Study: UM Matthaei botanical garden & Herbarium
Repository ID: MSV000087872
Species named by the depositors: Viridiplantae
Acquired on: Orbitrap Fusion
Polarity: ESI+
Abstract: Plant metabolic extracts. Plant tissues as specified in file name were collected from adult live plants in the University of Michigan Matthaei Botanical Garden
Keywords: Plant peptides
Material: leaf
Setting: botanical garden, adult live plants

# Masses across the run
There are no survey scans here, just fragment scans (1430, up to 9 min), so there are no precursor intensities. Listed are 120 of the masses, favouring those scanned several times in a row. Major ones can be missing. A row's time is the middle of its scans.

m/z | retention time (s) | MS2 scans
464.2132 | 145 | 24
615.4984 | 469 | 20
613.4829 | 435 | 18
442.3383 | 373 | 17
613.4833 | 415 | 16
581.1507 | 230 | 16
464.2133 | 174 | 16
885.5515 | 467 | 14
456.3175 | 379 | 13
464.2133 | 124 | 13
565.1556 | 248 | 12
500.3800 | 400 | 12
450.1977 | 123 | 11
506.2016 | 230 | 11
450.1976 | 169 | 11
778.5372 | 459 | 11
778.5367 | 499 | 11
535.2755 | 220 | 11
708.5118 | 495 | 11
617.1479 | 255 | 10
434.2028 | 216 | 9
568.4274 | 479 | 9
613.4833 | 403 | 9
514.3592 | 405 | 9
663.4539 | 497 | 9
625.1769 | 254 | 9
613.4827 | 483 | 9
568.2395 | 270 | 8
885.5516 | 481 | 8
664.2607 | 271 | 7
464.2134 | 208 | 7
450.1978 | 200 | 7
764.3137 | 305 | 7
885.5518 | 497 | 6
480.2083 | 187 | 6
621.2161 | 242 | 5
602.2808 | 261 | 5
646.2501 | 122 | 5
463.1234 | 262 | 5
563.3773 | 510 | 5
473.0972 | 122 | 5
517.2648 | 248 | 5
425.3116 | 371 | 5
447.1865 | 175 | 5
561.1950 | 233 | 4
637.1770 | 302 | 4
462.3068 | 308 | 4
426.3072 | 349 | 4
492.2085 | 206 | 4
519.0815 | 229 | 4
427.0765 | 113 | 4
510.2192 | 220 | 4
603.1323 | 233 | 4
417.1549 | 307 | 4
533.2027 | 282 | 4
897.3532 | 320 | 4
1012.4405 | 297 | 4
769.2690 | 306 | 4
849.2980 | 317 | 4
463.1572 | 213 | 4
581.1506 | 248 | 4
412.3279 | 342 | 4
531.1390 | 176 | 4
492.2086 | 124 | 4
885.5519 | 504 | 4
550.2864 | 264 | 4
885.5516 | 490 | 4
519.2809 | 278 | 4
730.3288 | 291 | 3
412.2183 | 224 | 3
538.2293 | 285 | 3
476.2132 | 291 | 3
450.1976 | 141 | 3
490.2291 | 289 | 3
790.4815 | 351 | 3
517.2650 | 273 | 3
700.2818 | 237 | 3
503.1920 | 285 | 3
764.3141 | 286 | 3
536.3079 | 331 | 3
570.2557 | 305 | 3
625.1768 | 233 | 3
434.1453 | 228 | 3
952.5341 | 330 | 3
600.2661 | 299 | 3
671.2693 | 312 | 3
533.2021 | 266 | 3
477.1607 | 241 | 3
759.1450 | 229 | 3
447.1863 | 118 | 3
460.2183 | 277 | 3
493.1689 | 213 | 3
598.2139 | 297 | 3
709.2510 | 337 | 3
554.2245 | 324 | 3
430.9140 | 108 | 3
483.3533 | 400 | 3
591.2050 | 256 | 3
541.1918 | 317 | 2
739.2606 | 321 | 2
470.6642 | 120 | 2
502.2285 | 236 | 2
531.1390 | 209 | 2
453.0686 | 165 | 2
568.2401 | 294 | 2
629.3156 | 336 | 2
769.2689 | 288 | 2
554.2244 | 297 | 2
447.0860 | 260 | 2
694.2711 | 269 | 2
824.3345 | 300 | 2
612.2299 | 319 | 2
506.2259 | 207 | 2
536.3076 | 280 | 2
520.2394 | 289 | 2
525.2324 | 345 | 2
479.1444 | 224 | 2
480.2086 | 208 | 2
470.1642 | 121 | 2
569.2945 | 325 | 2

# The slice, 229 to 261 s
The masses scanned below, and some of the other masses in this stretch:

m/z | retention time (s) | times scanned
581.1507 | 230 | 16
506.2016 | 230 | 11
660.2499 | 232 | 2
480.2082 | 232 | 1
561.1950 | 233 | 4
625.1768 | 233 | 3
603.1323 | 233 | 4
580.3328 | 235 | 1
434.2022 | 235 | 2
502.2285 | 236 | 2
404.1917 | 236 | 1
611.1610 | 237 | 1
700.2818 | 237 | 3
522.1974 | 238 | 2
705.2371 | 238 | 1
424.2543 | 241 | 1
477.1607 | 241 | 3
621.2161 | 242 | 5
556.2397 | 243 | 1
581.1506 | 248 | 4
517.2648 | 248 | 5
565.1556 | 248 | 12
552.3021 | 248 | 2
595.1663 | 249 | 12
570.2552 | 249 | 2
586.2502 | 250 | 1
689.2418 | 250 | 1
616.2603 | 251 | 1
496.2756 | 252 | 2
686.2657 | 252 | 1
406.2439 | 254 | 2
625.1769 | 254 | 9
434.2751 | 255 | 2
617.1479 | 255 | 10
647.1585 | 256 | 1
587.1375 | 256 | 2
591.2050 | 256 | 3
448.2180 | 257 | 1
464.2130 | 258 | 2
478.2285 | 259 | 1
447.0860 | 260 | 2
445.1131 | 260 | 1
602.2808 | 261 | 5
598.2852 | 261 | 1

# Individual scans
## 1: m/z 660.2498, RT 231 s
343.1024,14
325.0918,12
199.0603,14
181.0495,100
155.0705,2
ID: C29H42NO16+; most likely C29H38O16 as [M+NH4]+. No structure assigned. Likely class: Tannins.
Peaks: m/z 181.0495 C9H9O4+ | m/z 199.0603 C9H11O5+ | m/z 325.0918 C15H17O8+ | m/z 343.1024 C15H19O9+

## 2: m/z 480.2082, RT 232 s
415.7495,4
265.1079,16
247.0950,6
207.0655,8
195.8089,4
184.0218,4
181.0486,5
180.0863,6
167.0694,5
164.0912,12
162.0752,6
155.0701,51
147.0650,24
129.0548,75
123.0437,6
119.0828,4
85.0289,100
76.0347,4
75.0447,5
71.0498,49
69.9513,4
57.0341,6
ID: C20H34NO12+; most likely C20H30O12 as [M+NH4]+. No structure assigned. Likely class: Organooxygen compounds.
Chance of each structure for C20H30O12 [M+NH4]+: COc1ccc(OC2OC(COC3OC(C)C(O)C(O)C3O)C(O)C(O)C2O)cc1OC 11% | COc1ccc(OC2OC(CO)C(O)C(O)C2OC2OC(C)C(O)C(O)C2O)cc1OC (in silico) 7% | COc1ccc(OC2OC(COC3OC(C)C(O)C(O)C3O)C(O)C(O)C2O)c(OC)c1 (in silico) 3% | other 79%
Peaks: m/z 57.0341 C3H5O+ | m/z 71.0498 C4H7O+ | m/z 75.0447 C3H7O2+ | m/z 85.0289 C4H5O2+ | m/z 123.0437 C7H7O2+ | m/z 129.0548 C6H9O3+ | m/z 147.0650 C6H11O4+ | m/z 155.0701 C8H11O3+ | m/z 162.0752 C6H12NO4+ | m/z 164.0912 C6H14NO4+ | m/z 167.0694 C9H11O3+ | m/z 180.0863 C6H14NO5+ | m/z 207.0655 C11H11O4+

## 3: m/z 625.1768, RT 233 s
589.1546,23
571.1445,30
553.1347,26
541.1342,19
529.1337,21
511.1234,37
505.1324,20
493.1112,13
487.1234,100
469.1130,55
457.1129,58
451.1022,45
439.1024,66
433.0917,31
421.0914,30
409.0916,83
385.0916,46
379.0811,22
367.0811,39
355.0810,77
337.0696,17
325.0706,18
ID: The ion is C28H33O16+.
Peaks: m/z 325.0706 C18H13O6+ | m/z 355.0810 C19H15O7+ | m/z 367.0811 C20H15O7+ | m/z 385.0916 C20H17O8+ | m/z 457.1129 C23H21O10+ (C5H12O6 lost) | m/z 487.1234 C24H23O11+ (C4H10O5 lost) | m/z 511.1234 C26H23O11+ | m/z 529.1337 C26H25O12+ | m/z 541.1342 C27H25O12+ | m/z 553.1347 C28H25O12+ | m/z 571.1445 C28H27O13+ (3 H2O lost) | m/z 589.1546 C28H29O14+ (2 H2O lost)

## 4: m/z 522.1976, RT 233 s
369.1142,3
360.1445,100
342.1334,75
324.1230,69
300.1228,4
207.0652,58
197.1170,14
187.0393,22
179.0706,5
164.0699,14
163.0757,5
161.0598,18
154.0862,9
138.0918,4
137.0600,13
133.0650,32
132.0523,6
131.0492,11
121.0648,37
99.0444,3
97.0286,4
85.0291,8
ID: C25H32NO11+; most likely C25H31NO11 as [M+H]+. No structure assigned.
Peaks: m/z 85.0291 C4H5O2+ | m/z 121.0648 C8H9O+ | m/z 131.0492 C9H7O+ | m/z 133.0650 C9H9O+ | m/z 137.0600 C8H9O2+ | m/z 138.0918 C8H12NO+ | m/z 154.0862 C8H12NO2+ | m/z 161.0598 C10H9O2+ | m/z 163.0757 C10H11O2+ | m/z 164.0699 C9H10NO2+ | m/z 179.0706 C10H11O3+ | m/z 187.0393 C11H7O3+ | m/z 197.1170 C11H17O3+ | m/z 207.0652 C11H11O4+ | m/z 300.1228 C17H18NO4+ | m/z 324.1230 C19H18NO4+ (C6H14O7 lost) | m/z 342.1334 C19H20NO5+ (C6H12O6 lost) | m/z 360.1445 C19H22NO6+ (C6H10O5 lost)

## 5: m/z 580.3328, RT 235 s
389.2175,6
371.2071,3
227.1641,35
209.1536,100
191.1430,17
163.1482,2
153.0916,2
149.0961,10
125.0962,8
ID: Best ion formula, uncertain: C27H50NO12+.
Peaks: m/z 125.0962 C8H13O+ | m/z 149.0961 C10H13O+ | m/z 191.1430 C13H19O+ | m/z 209.1536 C13H21O2+ | m/z 227.1641 C13H23O3+ | m/z 389.2175 C19H33O8+ (C8H17NO4 lost)

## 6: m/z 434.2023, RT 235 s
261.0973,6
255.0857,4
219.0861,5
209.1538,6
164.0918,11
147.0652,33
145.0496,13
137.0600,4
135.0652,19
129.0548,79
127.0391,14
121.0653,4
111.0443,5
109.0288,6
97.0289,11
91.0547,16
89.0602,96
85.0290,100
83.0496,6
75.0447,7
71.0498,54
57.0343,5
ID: C19H32NO10+; most likely C19H28O10 as [M+NH4]+. No structure assigned. Likely class: Organooxygen compounds.
Chance of each structure for C19H28O10 [M+NH4]+: hydrangeifolin I, CC1OC(OCC2OC(OCc3ccccc3)C(O)C(O)C2O)C(O)C(O)C1O 15% | CC1OC(OC2C(OCc3ccccc3)OC(CO)C(O)C2O)C(O)C(O)C1O 12% | other 73%
Peaks: m/z 57.0343 C3H5O+ | m/z 71.0498 C4H7O+ | m/z 75.0447 C3H7O2+ | m/z 83.0496 C5H7O+ | m/z 85.0290 C4H5O2+ | m/z 89.0602 C4H9O2+ | m/z 91.0547 C7H7+ | m/z 97.0289 C5H5O2+ | m/z 109.0288 C6H5O2+ | m/z 111.0443 C6H7O2+ | m/z 121.0653 C8H9O+ | m/z 127.0391 C6H7O3+ | m/z 129.0548 C6H9O3+ | m/z 135.0652 C5H11O4+ | m/z 137.0600 C8H9O2+ | m/z 145.0496 C6H9O4+ | m/z 147.0652 C6H11O4+ | m/z 164.0918 C6H14NO4+ | m/z 209.1538 C13H21O2+ | m/z 219.0861 C9H15O6+ | m/z 255.0857 C12H15O6+ (C7H17NO4 lost) | m/z 261.0973 C11H17O7+ (C8H15NO3 lost)

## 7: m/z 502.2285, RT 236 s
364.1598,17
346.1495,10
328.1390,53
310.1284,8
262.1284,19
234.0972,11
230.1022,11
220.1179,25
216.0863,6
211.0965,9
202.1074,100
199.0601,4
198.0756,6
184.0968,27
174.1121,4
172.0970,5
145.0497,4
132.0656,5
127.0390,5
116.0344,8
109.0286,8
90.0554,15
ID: C23H36NO11+; most likely C23H35NO11 as [M+H]+. No structure assigned.
Peaks: m/z 90.0554 C3H8NO2+ | m/z 109.0286 C6H5O2+ | m/z 116.0344 C4H6NO3+ | m/z 127.0390 C6H7O3+ | m/z 132.0656 C5H10NO3+ | m/z 145.0497 C6H9O4+ | m/z 172.0970 C8H14NO3+ | m/z 174.1121 C8H16NO3+ | m/z 184.0968 C9H14NO3+ | m/z 198.0756 C9H12NO4+ | m/z 199.0601 C9H11O5+ | m/z 202.1074 C9H16NO4+ | m/z 211.0965 C11H15O4+ | m/z 216.0863 C9H14NO5+ | m/z 220.1179 C9H18NO5+ | m/z 230.1022 C10H16NO5+ | m/z 234.0972 C9H16NO6+ | m/z 262.1284 C11H20NO6+ | m/z 310.1284 C15H20NO6+ (C8H16O5 lost) | m/z 328.1390 C15H22NO7+ (C8H14O4 lost) | m/z 346.1495 C15H24NO8+ (C8H12O3 lost) | m/z 364.1598 C15H26NO9+ (C8H10O2 lost)

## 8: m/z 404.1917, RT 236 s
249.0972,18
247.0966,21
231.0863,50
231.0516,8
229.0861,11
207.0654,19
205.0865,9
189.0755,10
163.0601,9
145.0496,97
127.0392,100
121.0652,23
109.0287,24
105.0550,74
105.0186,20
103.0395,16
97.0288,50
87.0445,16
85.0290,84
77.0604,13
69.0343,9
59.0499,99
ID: C18H30NO9+; most likely C18H26O9 as [M+NH4]+. No structure assigned.
Peaks: m/z 59.0499 C3H7O+ | m/z 69.0343 C4H5O+ | m/z 77.0604 C3H9O2+ | m/z 85.0290 C4H5O2+ | m/z 87.0445 C4H7O2+ | m/z 97.0288 C5H5O2+ | m/z 103.0395 C4H7O3+ | m/z 105.0186 C3H5O4+ | m/z 105.0550 C4H9O3+ | m/z 109.0287 C6H5O2+ | m/z 121.0652 C8H9O+ | m/z 127.0392 C6H7O3+ | m/z 145.0496 C6H9O4+ | m/z 163.0601 C6H11O5+ | m/z 189.0755 C8H13O5+ | m/z 205.0865 C12H13O3+ | m/z 207.0654 C11H11O4+ | m/z 231.0863 C10H15O6+ (C8H15NO3 lost) | m/z 249.0972 C10H17O7+ (C8H13NO2 lost)

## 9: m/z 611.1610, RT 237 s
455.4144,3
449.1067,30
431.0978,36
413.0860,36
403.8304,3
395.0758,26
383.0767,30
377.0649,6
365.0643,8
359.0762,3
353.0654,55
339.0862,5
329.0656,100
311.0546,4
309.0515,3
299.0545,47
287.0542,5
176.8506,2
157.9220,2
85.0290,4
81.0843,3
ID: The ion is C27H31O16+. Likely class: Flavonoids.
Peaks: m/z 287.0542 C15H11O6+ | m/z 299.0545 C16H11O6+ | m/z 311.0546 C17H11O6+ | m/z 329.0656 C17H13O7+ | m/z 339.0862 C19H15O6+ | m/z 353.0654 C19H13O7+ | m/z 383.0767 C20H15O8+ | m/z 413.0860 C21H17O9+ (C6H14O7 lost) | m/z 431.0978 C21H19O10+ (C6H12O6 lost) | m/z 449.1067 C21H21O11+ (C6H10O5 lost)

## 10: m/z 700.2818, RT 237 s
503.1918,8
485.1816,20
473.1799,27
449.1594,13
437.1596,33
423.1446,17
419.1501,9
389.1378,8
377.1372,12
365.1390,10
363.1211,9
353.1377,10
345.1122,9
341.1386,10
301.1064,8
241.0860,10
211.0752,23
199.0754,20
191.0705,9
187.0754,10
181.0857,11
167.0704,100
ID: Tentatively COc1cc(C2Oc3c(OC)cc(C=CCOC4OC(CO)C(O)C(O)C4O)cc3C2CO)ccc1OC1OC(CO)C(O)C(O)C1O or a related isomer (C32H42O16, [M+NH4]+). Likely class: 2-arylbenzofuran flavonoids.
Peaks: m/z 167.0704 C9H11O3+ | m/z 181.0857 C10H13O3+ | m/z 187.0754 C12H11O2+ | m/z 191.0705 C11H11O3+ | m/z 199.0754 C13H11O2+ | m/z 211.0752 C14H11O2+ | m/z 241.0860 C15H13O3+ | m/z 301.1064 C17H17O5+ | m/z 341.1386 C20H21O5+ | m/z 345.1122 C22H17O4+ | m/z 353.1377 C21H21O5+ | m/z 365.1390 C22H21O5+ | m/z 473.1799 C25H29O9+ | m/z 503.1918 C26H31O10+ (C6H15NO6 lost)

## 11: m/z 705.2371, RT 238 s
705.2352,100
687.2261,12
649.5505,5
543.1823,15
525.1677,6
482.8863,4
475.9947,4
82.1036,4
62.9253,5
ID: Elutes with scan 10, and together they fit one molecule, C32H42O16, as [M+NH4]+ there and [M+Na]+ here. The ion is then C32H42NaO16+.

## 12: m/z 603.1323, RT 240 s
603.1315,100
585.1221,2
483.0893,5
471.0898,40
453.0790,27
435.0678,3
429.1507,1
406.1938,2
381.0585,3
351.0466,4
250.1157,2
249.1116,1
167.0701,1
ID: Tentatively O=c1cc(-c2ccc(O)c(O)c2)oc2cc(O)c(C3OC(CO)C(O)C(O)C3OC3OCC(O)C(O)C3O)c(O)c12 or a related isomer (C26H28O15, [M+Na]+). Likely class: Flavonoids.
Peaks: m/z 351.0466 C17H12NaO7+ | m/z 381.0585 C18H14NaO8+ | m/z 435.0678 C21H16NaO9+ (C5H12O6 lost) | m/z 453.0790 C21H18NaO10+ (C5H10O5 lost) | m/z 471.0898 C21H20NaO11+ (C5H8O4 lost) | m/z 483.0893 C22H20NaO11+ (C4H8O4 lost) | m/z 585.1221 C26H26NaO14+ (H2O lost) | m/z 603.1315 precursor

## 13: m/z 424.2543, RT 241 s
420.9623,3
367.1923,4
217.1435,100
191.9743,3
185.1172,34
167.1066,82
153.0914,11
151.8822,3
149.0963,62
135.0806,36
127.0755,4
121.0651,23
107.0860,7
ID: Best ion formula, uncertain: C19H38NO9+. Another ion of the same compound would help confirm this.
Peaks: m/z 107.0860 C8H11+ | m/z 121.0651 C8H9O+ | m/z 127.0755 C7H11O2+ | m/z 135.0806 C9H11O+ | m/z 149.0963 C10H13O+ | m/z 153.0914 C9H13O2+ | m/z 167.1066 C10H15O2+ | m/z 185.1172 C10H17O3+ | m/z 217.1435 C11H21O4+

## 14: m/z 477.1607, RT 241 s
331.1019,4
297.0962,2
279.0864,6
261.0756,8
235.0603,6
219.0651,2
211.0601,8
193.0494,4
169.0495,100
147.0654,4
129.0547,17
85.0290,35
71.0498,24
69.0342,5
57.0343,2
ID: C20H29O13+; most likely C20H28O13 as [M+H]+. No structure assigned. Likely class: Organooxygen compounds.
Chance of each structure for C20H28O13 [M+H]+: CC(=O)c1c(O)cc(OC2OC(CO)C(O)C(O)C2OC2OC(C)C(O)C(O)C2O)cc1O 11% | CC(=O)c1c(O)cc(OC2OC(COC3OC(C)C(O)C(O)C3O)C(O)C(O)C2O)cc1O (in silico) 9% | other 80%
Peaks: m/z 69.0342 C4H5O+ | m/z 71.0498 C4H7O+ | m/z 85.0290 C4H5O2+ | m/z 129.0547 C6H9O3+ | m/z 169.0495 C8H9O4+ | m/z 193.0494 C10H9O4+ | m/z 211.0601 C10H11O5+ | m/z 235.0603 C12H11O5+ | m/z 261.0756 C14H13O5+ | m/z 279.0864 C14H15O6+ (C6H14O7 lost)

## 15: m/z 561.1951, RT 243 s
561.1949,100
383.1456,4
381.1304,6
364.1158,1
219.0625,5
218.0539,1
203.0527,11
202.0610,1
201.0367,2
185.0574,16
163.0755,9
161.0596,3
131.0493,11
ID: Tentatively COc1cc(C(O)C(CO)Oc2ccc(C=CCOC3OC(CO)C(O)C(O)C3O)cc2OC)ccc1O or a related isomer (C26H34O12, [M+Na]+).
Chance of each structure for C26H34O12 [M+Na]+: COc1cc(C(O)C(CO)Oc2ccc(C=CCOC3OC(CO)C(O)C(O)C3O)cc2OC)ccc1O 14% | COc1cc(C(OC2OC(CO)C(O)C(O)C2O)C(CO)Oc2ccc(C=CCO)cc2OC)ccc1O 5% | other 81%
Peaks: m/z 131.0493 C9H7O+ | m/z 161.0596 C10H9O2+ | m/z 163.0755 C10H11O2+ | m/z 185.0574 C10H10NaO2+ | m/z 201.0367 C6H10NaO6+ | m/z 203.0527 C6H12NaO6+ | m/z 219.0625 C10H12NaO4+ | m/z 381.1304 C20H22NaO6+ (C6H12O6 lost) | m/z 383.1456 C20H24NaO6+ (C6H10O6 lost) | m/z 561.1949 precursor

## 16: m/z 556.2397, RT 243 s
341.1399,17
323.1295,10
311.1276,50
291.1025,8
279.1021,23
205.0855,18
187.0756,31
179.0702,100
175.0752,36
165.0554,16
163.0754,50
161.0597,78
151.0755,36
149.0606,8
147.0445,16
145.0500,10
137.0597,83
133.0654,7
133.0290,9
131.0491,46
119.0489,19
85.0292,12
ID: Tentatively COc1cc(C(OC2OC(CO)C(O)C(O)C2O)C(CO)Oc2ccc(C=CCO)cc2OC)ccc1O or a related isomer (C26H34O12, [M+NH4]+).
Peaks: m/z 85.0292 C4H5O2+ | m/z 119.0489 C8H7O+ | m/z 131.0491 C9H7O+ | m/z 133.0290 C8H5O2+ | m/z 133.0654 C9H9O+ | m/z 137.0597 C8H9O2+ | m/z 145.0500 C6H9O4+ | m/z 147.0445 C9H7O2+ | m/z 149.0606 C9H9O2+ | m/z 151.0755 C9H11O2+ | m/z 161.0597 C10H9O2+ | m/z 163.0754 C10H11O2+ | m/z 165.0554 C9H9O3+ | m/z 175.0752 C11H11O2+ | m/z 179.0702 C10H11O3+ | m/z 187.0756 C12H11O2+ | m/z 205.0855 C12H13O3+ | m/z 279.1021 C18H15O3+ | m/z 291.1025 C19H15O3+

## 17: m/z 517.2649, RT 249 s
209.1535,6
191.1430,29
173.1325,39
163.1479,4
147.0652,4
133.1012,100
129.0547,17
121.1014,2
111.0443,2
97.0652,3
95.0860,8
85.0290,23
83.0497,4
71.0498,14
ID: The ion is C25H41O11+.
Peaks: m/z 71.0498 C4H7O+ | m/z 85.0290 C4H5O2+ | m/z 95.0860 C7H11+ | m/z 129.0547 C6H9O3+ | m/z 133.1012 C10H13+ | m/z 163.1479 C12H19+ | m/z 173.1325 C13H17+ | m/z 191.1430 C13H19O+ | m/z 209.1535 C13H21O2+

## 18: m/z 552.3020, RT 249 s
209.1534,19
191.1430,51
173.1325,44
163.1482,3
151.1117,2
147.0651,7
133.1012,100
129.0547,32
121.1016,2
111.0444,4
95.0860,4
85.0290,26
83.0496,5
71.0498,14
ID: C25H46NO12+; most likely C25H42O12 as [M+NH4]+. No structure assigned.
Peaks: m/z 71.0498 C4H7O+ | m/z 83.0496 C5H7O+ | m/z 85.0290 C4H5O2+ | m/z 95.0860 C7H11+ | m/z 129.0547 C6H9O3+ | m/z 133.1012 C10H13+ | m/z 147.0651 C6H11O4+ | m/z 173.1325 C13H17+ | m/z 191.1430 C13H19O+ | m/z 209.1534 C13H21O2+

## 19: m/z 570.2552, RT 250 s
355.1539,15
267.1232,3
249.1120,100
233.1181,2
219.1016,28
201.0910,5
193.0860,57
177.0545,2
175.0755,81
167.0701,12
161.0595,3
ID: C27H40NO12+; most likely C27H36O12 as [M+NH4]+. No structure assigned.
Peaks: m/z 167.0701 C9H11O3+ | m/z 175.0755 C11H11O2+ | m/z 193.0860 C11H13O3+ | m/z 201.0910 C13H13O2+ | m/z 219.1016 C13H15O3+ | m/z 249.1120 C14H17O4+

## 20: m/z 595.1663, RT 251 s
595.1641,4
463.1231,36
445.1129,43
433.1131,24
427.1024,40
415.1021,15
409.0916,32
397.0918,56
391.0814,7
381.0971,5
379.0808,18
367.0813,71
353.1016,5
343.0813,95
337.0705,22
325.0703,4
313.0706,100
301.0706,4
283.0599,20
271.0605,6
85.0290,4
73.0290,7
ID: The ion is C27H31O15+. Likely class: Flavonoids.
Peaks: m/z 73.0290 C3H5O2+ | m/z 85.0290 C4H5O2+ | m/z 271.0605 C15H11O5+ | m/z 283.0599 C16H11O5+ | m/z 313.0706 C17H13O6+ | m/z 337.0705 C19H13O6+ | m/z 343.0813 C18H15O7+ | m/z 353.1016 C20H17O6+ | m/z 367.0813 C20H15O7+ | m/z 381.0971 C21H17O7+ | m/z 397.0918 C21H17O8+ (C6H14O7 lost) | m/z 415.1021 C21H19O9+ (C6H12O6 lost) | m/z 427.1024 C22H19O9+ (C5H12O6 lost) | m/z 433.1131 C21H21O10+ (C6H10O5 lost) | m/z 445.1129 C22H21O10+ (C5H10O5 lost) | m/z 463.1231 C22H23O11+ (C5H8O4 lost) | m/z 595.1641 precursor

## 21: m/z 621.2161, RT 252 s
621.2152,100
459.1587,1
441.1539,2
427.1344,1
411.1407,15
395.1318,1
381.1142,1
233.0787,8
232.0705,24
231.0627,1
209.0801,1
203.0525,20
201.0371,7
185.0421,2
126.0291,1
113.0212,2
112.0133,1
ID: C28H38NaO14+; most likely C28H38O14 as [M+Na]+. No structure assigned.
Chance of each structure for C28H38O14 [M+Na]+: COc1cc(C(OC2OC(CO)C(O)C(O)C2O)C(CO)Oc2c(OC)cc(C=CCO)cc2OC)cc(OC)c1O 49% | COc1cc(C(O)C(COC2OC(CO)C(O)C(O)C2O)Oc2c(OC)cc(CC=CO)cc2OC)cc(OC)c1O 10% | COc1cc(C(O)C(COC2C(O)OC(CO)C(O)C2O)Oc2c(OC)cc(C=CCO)cc2OC)cc(OC)c1O 4% | other 37%
Peaks: m/z 113.0212 C3H6NaO3+ | m/z 185.0421 C6H10NaO5+ | m/z 201.0371 C6H10NaO6+ | m/z 203.0525 C6H12NaO6+ | m/z 209.0801 C11H13O4+ | m/z 232.0705 C11H13NaO4+• | m/z 233.0787 C11H14NaO4+ | m/z 411.1407 C21H24NaO7+ | m/z 621.2152 precursor

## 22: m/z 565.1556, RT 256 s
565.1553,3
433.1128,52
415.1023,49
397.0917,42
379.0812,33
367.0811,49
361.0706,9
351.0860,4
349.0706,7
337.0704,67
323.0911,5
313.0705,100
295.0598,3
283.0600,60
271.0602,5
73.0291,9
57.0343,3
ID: C26H29O14+; most likely C26H28O14 as [M+H]+. No structure assigned.
Chance of each structure for C26H28O14 [M+H]+: O=c1cc(-c2ccc(O)cc2)oc2c(C3OC(CO)C(O)C(O)C3OC3OCC(O)C(O)C3O)c(O)cc(O)c12 34% | Isovitexin 2''-O-arabinoside, O=c1cc(-c2ccc(O)cc2)oc2cc(O)c(C3OC(CO)C(O)C(O)C3OC3OCC(O)C(O)C3O)c(O)c12 13% | other 53%
Peaks: m/z 73.0291 C3H5O2+ | m/z 271.0602 C15H11O5+ | m/z 283.0600 C16H11O5+ | m/z 313.0705 C17H13O6+ | m/z 323.0911 C19H15O5+ | m/z 337.0704 C19H13O6+ | m/z 351.0860 C20H15O6+ | m/z 367.0811 C20H15O7+ (C6H14O7 lost) | m/z 397.0917 C21H17O8+ (C5H12O6 lost) | m/z 415.1023 C21H19O9+ (C5H10O5 lost) | m/z 433.1128 C21H21O10+ (C5H8O4 lost) | m/z 565.1553 precursor

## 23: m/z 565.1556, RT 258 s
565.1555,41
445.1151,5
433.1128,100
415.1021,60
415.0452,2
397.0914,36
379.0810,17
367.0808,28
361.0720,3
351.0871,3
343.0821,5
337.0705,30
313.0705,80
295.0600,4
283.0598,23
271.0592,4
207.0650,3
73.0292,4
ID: C26H29O14+; most likely C26H28O14 as [M+H]+. No structure assigned.
Chance of each structure for C26H28O14 [M+H]+: O=c1cc(-c2ccc(O)cc2)oc2c(C3OC(CO)C(O)C(O)C3OC3OCC(O)C(O)C3O)c(O)cc(O)c12 34% | Isovitexin 2''-O-arabinoside, O=c1cc(-c2ccc(O)cc2)oc2cc(O)c(C3OC(CO)C(O)C(O)C3OC3OCC(O)C(O)C3O)c(O)c12 13% | other 53%
Peaks: m/z 283.0598 C16H11O5+ | m/z 295.0600 C17H11O5+ | m/z 313.0705 C17H13O6+ | m/z 337.0705 C19H13O6+ | m/z 343.0821 C18H15O7+ | m/z 367.0808 C20H15O7+ (C6H14O7 lost) | m/z 397.0914 C21H17O8+ (C5H12O6 lost) | m/z 415.1021 C21H19O9+ (C5H10O5 lost) | m/z 433.1128 C21H21O10+ (C5H8O4 lost) | m/z 565.1555 precursor

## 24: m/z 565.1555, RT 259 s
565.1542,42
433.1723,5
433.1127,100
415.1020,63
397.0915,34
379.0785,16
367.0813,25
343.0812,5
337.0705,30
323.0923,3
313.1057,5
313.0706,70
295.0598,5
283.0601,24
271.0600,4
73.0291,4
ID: C26H29O14+; most likely C26H28O14 as [M+H]+. No structure assigned.
Chance of each structure for C26H28O14 [M+H]+: O=c1cc(-c2ccc(O)cc2)oc2c(C3OC(CO)C(O)C(O)C3OC3OCC(O)C(O)C3O)c(O)cc(O)c12 34% | Isovitexin 2''-O-arabinoside, O=c1cc(-c2ccc(O)cc2)oc2cc(O)c(C3OC(CO)C(O)C(O)C3OC3OCC(O)C(O)C3O)c(O)c12 13% | other 53%
Peaks: m/z 73.0291 C3H5O2+ | m/z 283.0601 C16H11O5+ | m/z 295.0598 C17H11O5+ | m/z 313.0706 C17H13O6+ | m/z 337.0705 C19H13O6+ | m/z 343.0812 C18H15O7+ | m/z 367.0813 C20H15O7+ (C6H14O7 lost) | m/z 397.0915 C21H17O8+ (C5H12O6 lost) | m/z 415.1020 C21H19O9+ (C5H10O5 lost) | m/z 433.1127 C21H21O10+ (C5H8O4 lost) | m/z 565.1542 precursor

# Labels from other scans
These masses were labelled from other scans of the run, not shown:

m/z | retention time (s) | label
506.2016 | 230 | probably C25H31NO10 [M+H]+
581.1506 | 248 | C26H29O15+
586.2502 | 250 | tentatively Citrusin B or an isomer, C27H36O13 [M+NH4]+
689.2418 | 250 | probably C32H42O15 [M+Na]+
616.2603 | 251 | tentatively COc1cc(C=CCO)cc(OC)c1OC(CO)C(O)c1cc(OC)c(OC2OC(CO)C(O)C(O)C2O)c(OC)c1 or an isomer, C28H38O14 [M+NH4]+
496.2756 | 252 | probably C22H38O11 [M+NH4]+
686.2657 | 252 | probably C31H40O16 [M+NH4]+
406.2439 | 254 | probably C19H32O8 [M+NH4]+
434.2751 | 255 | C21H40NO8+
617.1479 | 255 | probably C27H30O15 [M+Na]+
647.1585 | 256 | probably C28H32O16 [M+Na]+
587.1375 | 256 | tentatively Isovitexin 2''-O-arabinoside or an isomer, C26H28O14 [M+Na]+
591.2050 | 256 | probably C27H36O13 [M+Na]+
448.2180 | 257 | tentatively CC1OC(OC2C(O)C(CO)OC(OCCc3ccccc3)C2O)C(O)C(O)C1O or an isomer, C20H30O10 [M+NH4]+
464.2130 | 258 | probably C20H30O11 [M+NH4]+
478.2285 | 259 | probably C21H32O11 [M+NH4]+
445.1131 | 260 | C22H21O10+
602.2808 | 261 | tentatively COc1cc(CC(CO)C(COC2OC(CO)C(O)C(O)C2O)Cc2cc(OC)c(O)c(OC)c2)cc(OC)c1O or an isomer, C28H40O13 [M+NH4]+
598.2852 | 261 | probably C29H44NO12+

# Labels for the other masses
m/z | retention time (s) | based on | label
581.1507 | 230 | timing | probably [M+H]+ of the molecule that gives 603.1323 (C26H28O15)
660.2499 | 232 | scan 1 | probably C29H38O16 [M+NH4]+
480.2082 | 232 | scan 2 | probably C20H30O12 [M+NH4]+
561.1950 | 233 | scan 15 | tentatively COc1cc(C(O)C(CO)Oc2ccc(C=CCOC3OC(CO)C(O)C(O)C3O)cc2OC)ccc1O or an isomer, C26H34O12 [M+Na]+
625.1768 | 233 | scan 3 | C28H33O16+
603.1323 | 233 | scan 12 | tentatively O=c1cc(-c2ccc(O)c(O)c2)oc2cc(O)c(C3OC(CO)C(O)C(O)C3OC3OCC(O)C(O)C3O)c(O)c12 or an isomer, C26H28O15 [M+Na]+
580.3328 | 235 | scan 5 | tentatively C27H50NO12+
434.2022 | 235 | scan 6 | probably C19H28O10 [M+NH4]+
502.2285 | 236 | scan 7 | probably C23H35NO11 [M+H]+
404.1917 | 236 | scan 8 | probably C18H26O9 [M+NH4]+
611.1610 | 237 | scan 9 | C27H31O16+
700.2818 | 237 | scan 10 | tentatively COc1cc(C2Oc3c(OC)cc(C=CCOC4OC(CO)C(O)C(O)C4O)cc3C2CO)ccc1OC1OC(CO)C(O)C(O)C1O or an isomer, C32H42O16 [M+NH4]+
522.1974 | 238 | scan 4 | probably C25H31NO11 [M+H]+
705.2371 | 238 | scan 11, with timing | probably [M+Na]+ of the molecule that gives 700.2818 (C32H42O16)
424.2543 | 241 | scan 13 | tentatively C19H38NO9+
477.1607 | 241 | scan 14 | probably C20H28O13 [M+H]+
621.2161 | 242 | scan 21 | probably C28H38O14 [M+Na]+
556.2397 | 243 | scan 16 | tentatively COc1cc(C(OC2OC(CO)C(O)C(O)C2O)C(CO)Oc2ccc(C=CCO)cc2OC)ccc1O or an isomer, C26H34O12 [M+NH4]+
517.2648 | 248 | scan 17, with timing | probably [M+H-H2O]+ of the molecule that gives 552.3021 (C25H42O12)
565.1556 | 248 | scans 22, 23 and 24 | probably C26H28O14 [M+H]+
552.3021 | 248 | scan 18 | probably C25H42O12 [M+NH4]+
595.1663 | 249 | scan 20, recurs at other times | C27H31O15+ (perhaps background, or a peak's tail)
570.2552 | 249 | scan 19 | probably C27H36O12 [M+NH4]+
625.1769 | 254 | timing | probably [M+H]+ of the molecule that gives 647.1585 (C28H32O16)
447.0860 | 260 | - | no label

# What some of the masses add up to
- At 233 s, 2 masses probably come from one molecule, tentatively O=c1cc(-c2ccc(O)c(O)c2)oc2cc(O)c(C3OC(CO)C(O)C(O)C3OC3OCC(O)C(O)C3O)c(O)c12 or an isomer (C26H28O15): 603.1323 [M+Na]+ and 581.1507 [M+H]+.
- At 237 s, 2 masses probably come from one molecule, tentatively COc1cc(C2Oc3c(OC)cc(C=CCOC4OC(CO)C(O)C(O)C4O)cc3C2CO)ccc1OC1OC(CO)C(O)C(O)C1O or an isomer (C32H42O16): 700.2818 [M+NH4]+ and 705.2371 [M+Na]+.
- At 248 s, 2 masses probably come from one molecule, C25H42O12: 552.3021 [M+NH4]+ and 517.2648 [M+H-H2O]+.
- At 256 s, 2 masses probably come from one molecule, C28H32O16: 647.1585 [M+Na]+ and 625.1769 [M+H]+.